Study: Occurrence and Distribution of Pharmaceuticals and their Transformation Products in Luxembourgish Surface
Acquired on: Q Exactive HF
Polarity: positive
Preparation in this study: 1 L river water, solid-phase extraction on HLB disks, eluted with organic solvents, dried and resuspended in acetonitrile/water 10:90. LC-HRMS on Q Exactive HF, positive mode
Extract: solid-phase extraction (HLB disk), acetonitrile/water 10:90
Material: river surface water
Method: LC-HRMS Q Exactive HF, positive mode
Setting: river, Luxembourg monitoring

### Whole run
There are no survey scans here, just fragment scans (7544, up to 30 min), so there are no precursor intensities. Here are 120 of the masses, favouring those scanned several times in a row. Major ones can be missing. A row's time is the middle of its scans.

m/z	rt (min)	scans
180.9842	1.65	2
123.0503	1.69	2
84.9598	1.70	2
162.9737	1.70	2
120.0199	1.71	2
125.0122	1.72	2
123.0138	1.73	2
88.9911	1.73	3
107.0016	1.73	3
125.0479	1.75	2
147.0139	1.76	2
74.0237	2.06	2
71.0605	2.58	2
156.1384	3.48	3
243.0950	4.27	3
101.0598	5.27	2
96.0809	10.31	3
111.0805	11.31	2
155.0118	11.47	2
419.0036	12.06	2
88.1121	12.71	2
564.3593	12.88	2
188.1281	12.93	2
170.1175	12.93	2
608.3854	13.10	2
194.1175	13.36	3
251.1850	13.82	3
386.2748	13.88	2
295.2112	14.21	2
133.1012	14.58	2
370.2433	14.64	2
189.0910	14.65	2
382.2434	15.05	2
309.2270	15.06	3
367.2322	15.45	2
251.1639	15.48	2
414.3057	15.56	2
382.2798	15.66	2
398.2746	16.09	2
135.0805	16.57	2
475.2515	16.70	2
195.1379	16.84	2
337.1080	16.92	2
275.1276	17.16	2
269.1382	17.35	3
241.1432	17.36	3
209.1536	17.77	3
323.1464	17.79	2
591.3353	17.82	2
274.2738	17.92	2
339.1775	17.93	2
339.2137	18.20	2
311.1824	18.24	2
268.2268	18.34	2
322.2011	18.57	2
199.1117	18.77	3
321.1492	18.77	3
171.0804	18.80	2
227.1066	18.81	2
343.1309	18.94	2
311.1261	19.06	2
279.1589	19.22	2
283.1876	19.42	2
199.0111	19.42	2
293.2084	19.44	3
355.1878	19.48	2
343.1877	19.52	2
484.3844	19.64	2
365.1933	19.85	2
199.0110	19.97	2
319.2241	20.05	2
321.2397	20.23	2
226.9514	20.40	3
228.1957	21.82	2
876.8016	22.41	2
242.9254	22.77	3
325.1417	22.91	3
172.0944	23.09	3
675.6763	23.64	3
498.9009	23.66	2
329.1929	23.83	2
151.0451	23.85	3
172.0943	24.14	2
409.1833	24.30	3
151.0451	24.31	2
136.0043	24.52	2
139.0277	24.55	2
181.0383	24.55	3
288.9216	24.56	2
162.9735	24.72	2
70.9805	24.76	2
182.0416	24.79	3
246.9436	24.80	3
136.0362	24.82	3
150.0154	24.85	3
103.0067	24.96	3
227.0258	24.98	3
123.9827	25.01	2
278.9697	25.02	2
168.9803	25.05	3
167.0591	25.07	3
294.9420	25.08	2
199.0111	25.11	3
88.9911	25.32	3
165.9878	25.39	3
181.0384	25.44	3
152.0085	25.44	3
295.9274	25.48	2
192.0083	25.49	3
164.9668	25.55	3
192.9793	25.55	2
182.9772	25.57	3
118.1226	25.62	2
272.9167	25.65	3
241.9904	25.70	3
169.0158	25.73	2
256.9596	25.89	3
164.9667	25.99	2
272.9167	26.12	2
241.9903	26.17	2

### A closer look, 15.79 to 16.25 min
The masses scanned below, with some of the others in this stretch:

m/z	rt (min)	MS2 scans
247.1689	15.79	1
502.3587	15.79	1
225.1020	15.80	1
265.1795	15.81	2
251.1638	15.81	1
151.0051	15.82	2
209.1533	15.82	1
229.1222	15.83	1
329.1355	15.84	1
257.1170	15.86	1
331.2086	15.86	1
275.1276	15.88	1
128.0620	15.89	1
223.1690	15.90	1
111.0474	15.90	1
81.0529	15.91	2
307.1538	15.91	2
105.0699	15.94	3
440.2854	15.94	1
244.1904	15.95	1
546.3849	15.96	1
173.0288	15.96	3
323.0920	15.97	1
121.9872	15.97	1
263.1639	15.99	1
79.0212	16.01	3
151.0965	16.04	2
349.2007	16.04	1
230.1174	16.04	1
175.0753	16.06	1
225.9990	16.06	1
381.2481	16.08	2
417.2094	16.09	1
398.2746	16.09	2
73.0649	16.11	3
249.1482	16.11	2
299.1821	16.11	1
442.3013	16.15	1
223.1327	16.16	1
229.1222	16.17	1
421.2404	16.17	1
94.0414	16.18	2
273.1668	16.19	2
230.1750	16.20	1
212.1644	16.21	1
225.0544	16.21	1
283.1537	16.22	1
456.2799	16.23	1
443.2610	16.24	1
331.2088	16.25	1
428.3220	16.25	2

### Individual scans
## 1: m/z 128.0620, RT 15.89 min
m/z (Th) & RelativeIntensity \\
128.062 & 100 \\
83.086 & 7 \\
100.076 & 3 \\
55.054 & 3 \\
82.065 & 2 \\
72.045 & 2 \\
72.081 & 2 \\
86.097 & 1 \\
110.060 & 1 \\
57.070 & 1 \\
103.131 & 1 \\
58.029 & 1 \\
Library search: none. Formula: undetermined.

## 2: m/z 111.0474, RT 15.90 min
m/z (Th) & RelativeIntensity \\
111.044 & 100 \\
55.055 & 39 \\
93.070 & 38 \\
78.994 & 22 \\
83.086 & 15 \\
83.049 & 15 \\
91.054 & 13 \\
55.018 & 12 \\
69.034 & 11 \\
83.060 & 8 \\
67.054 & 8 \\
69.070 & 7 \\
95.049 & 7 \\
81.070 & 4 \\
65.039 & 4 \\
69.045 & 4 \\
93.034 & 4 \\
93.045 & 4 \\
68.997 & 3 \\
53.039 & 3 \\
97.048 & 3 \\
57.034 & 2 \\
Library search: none. Formula: undetermined.

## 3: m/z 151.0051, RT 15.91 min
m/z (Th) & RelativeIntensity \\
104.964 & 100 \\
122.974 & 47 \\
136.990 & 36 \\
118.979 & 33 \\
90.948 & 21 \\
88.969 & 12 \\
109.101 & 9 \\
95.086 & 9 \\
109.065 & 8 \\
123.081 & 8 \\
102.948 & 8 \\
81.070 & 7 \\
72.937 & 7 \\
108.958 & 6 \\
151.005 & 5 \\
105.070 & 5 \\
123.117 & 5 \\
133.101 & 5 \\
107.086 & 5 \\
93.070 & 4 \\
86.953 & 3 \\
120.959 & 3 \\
Reads as inorganic or metal-containing ion.

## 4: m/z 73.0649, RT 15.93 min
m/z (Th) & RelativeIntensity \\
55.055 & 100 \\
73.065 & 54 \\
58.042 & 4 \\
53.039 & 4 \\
Ion C4H9O+, likely [M+H]+ of C4H8O; structure open.
Candidates for C4H8O [M+H]+, with the chance of each:
  Butanone, CCC(C)=O 47%
  2-methylpropanal, CC(C)C=O 11%
  other 42%

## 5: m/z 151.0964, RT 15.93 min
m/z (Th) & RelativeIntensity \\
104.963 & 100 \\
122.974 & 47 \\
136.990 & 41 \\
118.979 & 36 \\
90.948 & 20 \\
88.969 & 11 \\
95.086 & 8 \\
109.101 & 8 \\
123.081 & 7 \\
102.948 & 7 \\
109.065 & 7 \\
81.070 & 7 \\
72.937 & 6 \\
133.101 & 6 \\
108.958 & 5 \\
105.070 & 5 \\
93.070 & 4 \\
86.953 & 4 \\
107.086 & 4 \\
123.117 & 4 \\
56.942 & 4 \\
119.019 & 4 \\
Ion C6H15O4+, likely [M+H]+ of C6H14O4; structure open. Much of the strong signal is not assigned to this ion.

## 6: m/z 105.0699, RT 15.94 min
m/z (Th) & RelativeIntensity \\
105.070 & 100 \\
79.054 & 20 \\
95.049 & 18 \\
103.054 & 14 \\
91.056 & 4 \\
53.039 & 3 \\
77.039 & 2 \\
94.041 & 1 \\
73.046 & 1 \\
Composition C8H9+; not identified further.

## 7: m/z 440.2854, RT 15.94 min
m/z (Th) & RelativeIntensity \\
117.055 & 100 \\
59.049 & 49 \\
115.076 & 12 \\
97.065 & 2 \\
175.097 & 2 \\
Ion C20H42NO9+, likely [M+NH4]+ of C20H38O9; structure open.

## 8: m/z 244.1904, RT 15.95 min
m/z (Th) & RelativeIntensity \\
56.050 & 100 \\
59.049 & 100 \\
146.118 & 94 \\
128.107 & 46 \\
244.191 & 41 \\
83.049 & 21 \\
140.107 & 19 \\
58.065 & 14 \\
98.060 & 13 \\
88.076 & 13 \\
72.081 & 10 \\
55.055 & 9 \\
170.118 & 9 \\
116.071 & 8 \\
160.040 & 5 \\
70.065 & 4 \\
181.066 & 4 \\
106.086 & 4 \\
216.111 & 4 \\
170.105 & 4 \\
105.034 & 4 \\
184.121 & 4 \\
Fragment formulas: 146.118 C7H16NO2+, 140.107 C8H14NO+, 128.107 C7H14NO+, 83.049 C5H7O+, 59.049 C3H7O+, 56.050 C3H6N+. [M+H]+ of C13H25NO3; best candidate, uncertain: CC(C)(O)CON1C(C)(C)CC(=O)CC1(C)C.
Candidates for C13H25NO3 [M+H]+, with the chance of each:
  CC(C)(O)CON1C(C)(C)CC(=O)CC1(C)C 62%
  CC(C)(O)CON1CCC(=O)C(C)(C)C1(C)C 7%
  other 31%

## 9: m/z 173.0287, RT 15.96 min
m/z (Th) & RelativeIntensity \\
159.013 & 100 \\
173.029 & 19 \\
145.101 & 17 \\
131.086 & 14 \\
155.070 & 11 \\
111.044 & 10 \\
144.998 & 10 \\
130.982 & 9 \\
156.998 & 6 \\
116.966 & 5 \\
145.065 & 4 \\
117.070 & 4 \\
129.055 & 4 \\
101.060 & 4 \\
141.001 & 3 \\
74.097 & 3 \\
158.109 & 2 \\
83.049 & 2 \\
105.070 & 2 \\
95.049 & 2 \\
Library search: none. Formula: undetermined. Fragments with one fitting formula: 111.044 C6H7O2+.

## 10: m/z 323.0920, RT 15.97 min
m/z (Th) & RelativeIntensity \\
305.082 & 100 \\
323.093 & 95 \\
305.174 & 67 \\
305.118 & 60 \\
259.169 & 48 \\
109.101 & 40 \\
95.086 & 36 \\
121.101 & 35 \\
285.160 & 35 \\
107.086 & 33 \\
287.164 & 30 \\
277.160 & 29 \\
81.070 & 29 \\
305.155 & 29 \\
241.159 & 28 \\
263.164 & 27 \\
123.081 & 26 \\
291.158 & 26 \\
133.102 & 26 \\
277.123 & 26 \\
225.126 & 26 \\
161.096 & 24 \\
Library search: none. Formula: undetermined. Losses from the precursor: H2O to 305.082. Fragments with one fitting formula: 121.101 C9H13+, 109.101 C8H13+, 107.086 C8H11+, 95.086 C7H11+, 81.070 C6H9+.

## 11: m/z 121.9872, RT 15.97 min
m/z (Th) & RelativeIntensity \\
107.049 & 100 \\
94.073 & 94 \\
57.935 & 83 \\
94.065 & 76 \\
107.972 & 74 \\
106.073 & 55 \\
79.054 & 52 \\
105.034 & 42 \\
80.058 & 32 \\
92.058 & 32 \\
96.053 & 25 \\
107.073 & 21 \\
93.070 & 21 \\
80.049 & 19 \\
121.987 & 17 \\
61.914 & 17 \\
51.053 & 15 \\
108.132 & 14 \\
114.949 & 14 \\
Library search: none. Formula: undetermined.

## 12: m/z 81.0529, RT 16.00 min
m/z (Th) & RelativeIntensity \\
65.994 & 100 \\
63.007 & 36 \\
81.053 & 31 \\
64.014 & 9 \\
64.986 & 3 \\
Ion formula probably C5H6N+. The selected precursor is its M+1 isotope peak.

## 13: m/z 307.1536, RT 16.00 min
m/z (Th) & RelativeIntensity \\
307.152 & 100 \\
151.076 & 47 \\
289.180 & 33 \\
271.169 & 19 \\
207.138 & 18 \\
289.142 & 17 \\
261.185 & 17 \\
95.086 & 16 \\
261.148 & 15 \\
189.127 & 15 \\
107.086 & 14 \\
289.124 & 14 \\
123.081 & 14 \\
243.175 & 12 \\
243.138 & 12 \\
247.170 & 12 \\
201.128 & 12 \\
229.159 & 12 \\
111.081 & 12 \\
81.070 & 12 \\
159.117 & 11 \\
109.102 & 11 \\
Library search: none. Formula: undetermined. Losses from the precursor: H2O to 289.142, CH2O2 to 261.148, CH2O2 + H2O to 243.138. Fragments with one fitting formula: 123.081 C8H11O+, 111.081 C7H11O+, 107.086 C8H11+, 95.086 C7H11+, 81.070 C6H9+.

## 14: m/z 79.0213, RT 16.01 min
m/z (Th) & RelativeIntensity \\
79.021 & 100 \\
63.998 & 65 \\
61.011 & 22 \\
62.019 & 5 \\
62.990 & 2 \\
Dimethyl sulfoxide, C[S+](C)[O-]; C2H6OS, [M+H]+. No standard was run.
Candidates for C2H6OS [M+H]+, with the chance of each:
  Dimethyl sulfoxide, C[S+](C)[O-] 90%
  other 10%

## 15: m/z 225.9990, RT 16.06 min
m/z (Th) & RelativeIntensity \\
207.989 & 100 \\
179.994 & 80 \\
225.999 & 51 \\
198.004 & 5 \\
[M+H]+ of C9H7NO2S2, probably 2-(1,3-benzothiazol-2-ylsulfanyl)acetic acid, O=C(O)CSc1nc2ccccc2s1.
Candidates for C9H7NO2S2 [M+H]+, with the chance of each:
  2-(1,3-benzothiazol-2-ylsulfanyl)acetic acid, O=C(O)CSc1nc2ccccc2s1 79%
  other 21%

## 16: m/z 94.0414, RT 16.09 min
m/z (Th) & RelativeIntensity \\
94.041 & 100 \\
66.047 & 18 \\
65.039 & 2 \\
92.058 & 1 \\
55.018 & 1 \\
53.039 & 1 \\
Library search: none. Formula: undetermined. Losses from the precursor: CO to 66.047. Fragments with one fitting formula: 65.039 C5H5+, 55.018 C3H3O+.

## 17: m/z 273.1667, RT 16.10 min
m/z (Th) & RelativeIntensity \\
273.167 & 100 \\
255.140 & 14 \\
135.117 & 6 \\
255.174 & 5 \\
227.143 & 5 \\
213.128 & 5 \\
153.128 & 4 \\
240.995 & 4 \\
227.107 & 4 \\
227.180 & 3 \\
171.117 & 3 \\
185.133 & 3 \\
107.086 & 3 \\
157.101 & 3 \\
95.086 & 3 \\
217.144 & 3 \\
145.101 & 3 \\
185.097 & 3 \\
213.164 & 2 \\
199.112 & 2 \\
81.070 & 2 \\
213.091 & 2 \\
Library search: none. Formula: undetermined. Fragments with one fitting formula: 171.117 C13H15+, 157.101 C12H13+, 135.117 C10H15+, 107.086 C8H11+, 95.086 C7H11+.

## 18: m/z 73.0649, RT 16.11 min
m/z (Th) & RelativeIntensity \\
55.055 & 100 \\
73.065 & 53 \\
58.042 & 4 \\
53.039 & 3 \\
Ion C4H9O+, likely [M+H]+ of C4H8O; structure open.
Candidates for C4H8O [M+H]+, with the chance of each:
  Butanone, CCC(C)=O 47%
  2-methylpropanal, CC(C)C=O 11%
  other 42%

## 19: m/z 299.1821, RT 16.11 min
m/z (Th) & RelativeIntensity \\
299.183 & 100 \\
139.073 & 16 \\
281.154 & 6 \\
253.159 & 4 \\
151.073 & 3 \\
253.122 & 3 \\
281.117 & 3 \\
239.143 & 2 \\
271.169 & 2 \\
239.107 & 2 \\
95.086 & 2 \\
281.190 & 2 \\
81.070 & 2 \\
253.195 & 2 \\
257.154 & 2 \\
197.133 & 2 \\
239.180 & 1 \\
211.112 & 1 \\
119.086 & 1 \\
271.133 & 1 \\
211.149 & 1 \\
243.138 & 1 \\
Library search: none. Formula: undetermined. Fragments with one fitting formula: 119.086 C9H11+, 95.086 C7H11+, 81.070 C6H9+.

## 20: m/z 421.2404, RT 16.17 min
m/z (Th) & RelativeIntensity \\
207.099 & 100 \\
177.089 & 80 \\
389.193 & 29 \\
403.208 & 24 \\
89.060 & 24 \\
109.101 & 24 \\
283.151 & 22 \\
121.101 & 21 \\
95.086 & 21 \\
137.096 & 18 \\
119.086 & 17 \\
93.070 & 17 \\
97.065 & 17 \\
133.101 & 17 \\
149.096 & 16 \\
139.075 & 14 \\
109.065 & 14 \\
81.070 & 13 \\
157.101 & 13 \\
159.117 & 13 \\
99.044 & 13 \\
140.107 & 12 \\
Ion formula probably C18H38NaO9+. Another ion of the same compound would help confirm this.

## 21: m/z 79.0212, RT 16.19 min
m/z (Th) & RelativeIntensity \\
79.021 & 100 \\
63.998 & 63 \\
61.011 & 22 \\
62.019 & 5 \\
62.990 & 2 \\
Dimethyl sulfoxide, C[S+](C)[O-]; C2H6OS, [M+H]+. No standard was run.
Candidates for C2H6OS [M+H]+, with the chance of each:
  Dimethyl sulfoxide, C[S+](C)[O-] 90%
  other 10%

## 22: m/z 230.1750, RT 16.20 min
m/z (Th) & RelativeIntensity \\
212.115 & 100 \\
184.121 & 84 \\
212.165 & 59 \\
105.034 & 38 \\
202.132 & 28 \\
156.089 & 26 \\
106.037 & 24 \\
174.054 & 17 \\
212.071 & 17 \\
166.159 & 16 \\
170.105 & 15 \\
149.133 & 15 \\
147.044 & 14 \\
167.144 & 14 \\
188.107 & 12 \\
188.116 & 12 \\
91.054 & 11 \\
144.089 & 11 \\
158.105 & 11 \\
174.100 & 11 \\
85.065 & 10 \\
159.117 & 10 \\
Composition C12H24NO3+; not identified further. This scan alone may not settle the call.

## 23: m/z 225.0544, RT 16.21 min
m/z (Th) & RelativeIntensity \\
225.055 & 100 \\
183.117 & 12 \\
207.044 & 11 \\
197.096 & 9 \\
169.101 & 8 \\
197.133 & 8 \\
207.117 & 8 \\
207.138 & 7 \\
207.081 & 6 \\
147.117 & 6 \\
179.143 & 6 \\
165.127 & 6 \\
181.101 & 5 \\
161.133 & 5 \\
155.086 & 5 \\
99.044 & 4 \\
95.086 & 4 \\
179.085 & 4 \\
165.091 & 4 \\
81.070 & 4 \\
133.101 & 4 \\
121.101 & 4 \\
Composition C14H9O3+; not identified further. Possibly formed in the source.

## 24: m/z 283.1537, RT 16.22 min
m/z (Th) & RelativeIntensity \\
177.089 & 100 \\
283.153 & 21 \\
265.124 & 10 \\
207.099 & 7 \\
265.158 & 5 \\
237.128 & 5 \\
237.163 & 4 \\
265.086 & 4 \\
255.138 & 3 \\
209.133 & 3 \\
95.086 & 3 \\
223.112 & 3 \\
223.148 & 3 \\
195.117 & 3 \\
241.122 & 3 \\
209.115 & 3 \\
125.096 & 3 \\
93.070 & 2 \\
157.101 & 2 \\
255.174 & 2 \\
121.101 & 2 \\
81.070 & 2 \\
Composition C15H23O5+; not identified further. This scan alone may not settle the call. Much of the strong signal is not assigned to this ion.

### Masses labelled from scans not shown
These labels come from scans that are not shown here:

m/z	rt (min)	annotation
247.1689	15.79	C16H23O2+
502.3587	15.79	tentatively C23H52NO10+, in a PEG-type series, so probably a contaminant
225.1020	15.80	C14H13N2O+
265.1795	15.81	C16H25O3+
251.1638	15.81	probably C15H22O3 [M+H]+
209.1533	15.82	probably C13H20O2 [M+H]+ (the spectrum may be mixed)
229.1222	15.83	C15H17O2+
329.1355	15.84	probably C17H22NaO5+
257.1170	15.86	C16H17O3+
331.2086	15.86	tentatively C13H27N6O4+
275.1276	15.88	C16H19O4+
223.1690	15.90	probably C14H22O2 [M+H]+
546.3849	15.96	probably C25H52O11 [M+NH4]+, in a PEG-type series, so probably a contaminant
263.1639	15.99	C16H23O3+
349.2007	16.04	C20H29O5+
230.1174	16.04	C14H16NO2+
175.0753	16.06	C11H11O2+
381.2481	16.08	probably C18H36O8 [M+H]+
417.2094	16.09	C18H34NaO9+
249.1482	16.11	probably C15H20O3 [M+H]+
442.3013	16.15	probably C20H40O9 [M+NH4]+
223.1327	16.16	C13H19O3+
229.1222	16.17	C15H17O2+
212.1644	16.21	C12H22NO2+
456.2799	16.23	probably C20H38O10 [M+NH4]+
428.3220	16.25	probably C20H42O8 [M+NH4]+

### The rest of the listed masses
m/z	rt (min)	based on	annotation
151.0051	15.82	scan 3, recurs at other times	probably an inorganic or metal-containing ion (perhaps background, or a peak's tail)
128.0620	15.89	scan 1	unknown
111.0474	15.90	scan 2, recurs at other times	unknown (perhaps background, or a peak's tail)
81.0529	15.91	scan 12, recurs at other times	perhaps an isotope peak of C5H6N+ (perhaps background, or a peak's tail)
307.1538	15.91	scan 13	unknown
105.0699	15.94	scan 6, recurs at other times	probably C8H9+ (perhaps background, or a peak's tail)
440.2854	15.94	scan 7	probably C20H38O9 [M+NH4]+
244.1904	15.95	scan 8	tentatively CC(C)(O)CON1C(C)(C)CC(=O)CC1(C)C, C13H25NO3 [M+H]+, usually a lab contaminant
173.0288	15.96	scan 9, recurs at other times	unknown (perhaps background, or a peak's tail)
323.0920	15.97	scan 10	unknown
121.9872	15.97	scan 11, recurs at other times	unknown (perhaps background, or a peak's tail)
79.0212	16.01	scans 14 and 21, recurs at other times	Dimethyl sulfoxide, C2H6OS [M+H]+, usually a lab contaminant (perhaps background, or a peak's tail)
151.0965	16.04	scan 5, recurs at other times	probably C6H14O4 [M+H]+ (the spectrum may be mixed) (perhaps background, or a peak's tail)
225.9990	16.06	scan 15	likely 2-(1,3-benzothiazol-2-ylsulfanyl)acetic acid, C9H7NO2S2 [M+H]+, usually a lab contaminant
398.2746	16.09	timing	probably [M+NH4]+ of the molecule that gives 381.2481 (C18H36O8)
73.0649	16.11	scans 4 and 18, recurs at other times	probably C4H8O [M+H]+ (perhaps background, or a peak's tail)
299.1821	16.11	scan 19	unknown
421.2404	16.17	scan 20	tentatively C18H38NaO9+
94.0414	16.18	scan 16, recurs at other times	unknown (perhaps background, or a peak's tail)
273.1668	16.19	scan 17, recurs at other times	unknown (perhaps background, or a peak's tail)
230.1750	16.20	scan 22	probably C12H24NO3+
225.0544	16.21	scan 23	probably C14H9O3+
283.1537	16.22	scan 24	probably C15H23O5+ (the spectrum may be mixed)
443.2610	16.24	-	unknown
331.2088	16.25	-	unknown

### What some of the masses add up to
- At 16.08 min, 2 masses probably come from one molecule, C18H36O8: 381.2481 [M+H]+ and 398.2746 [M+NH4]+.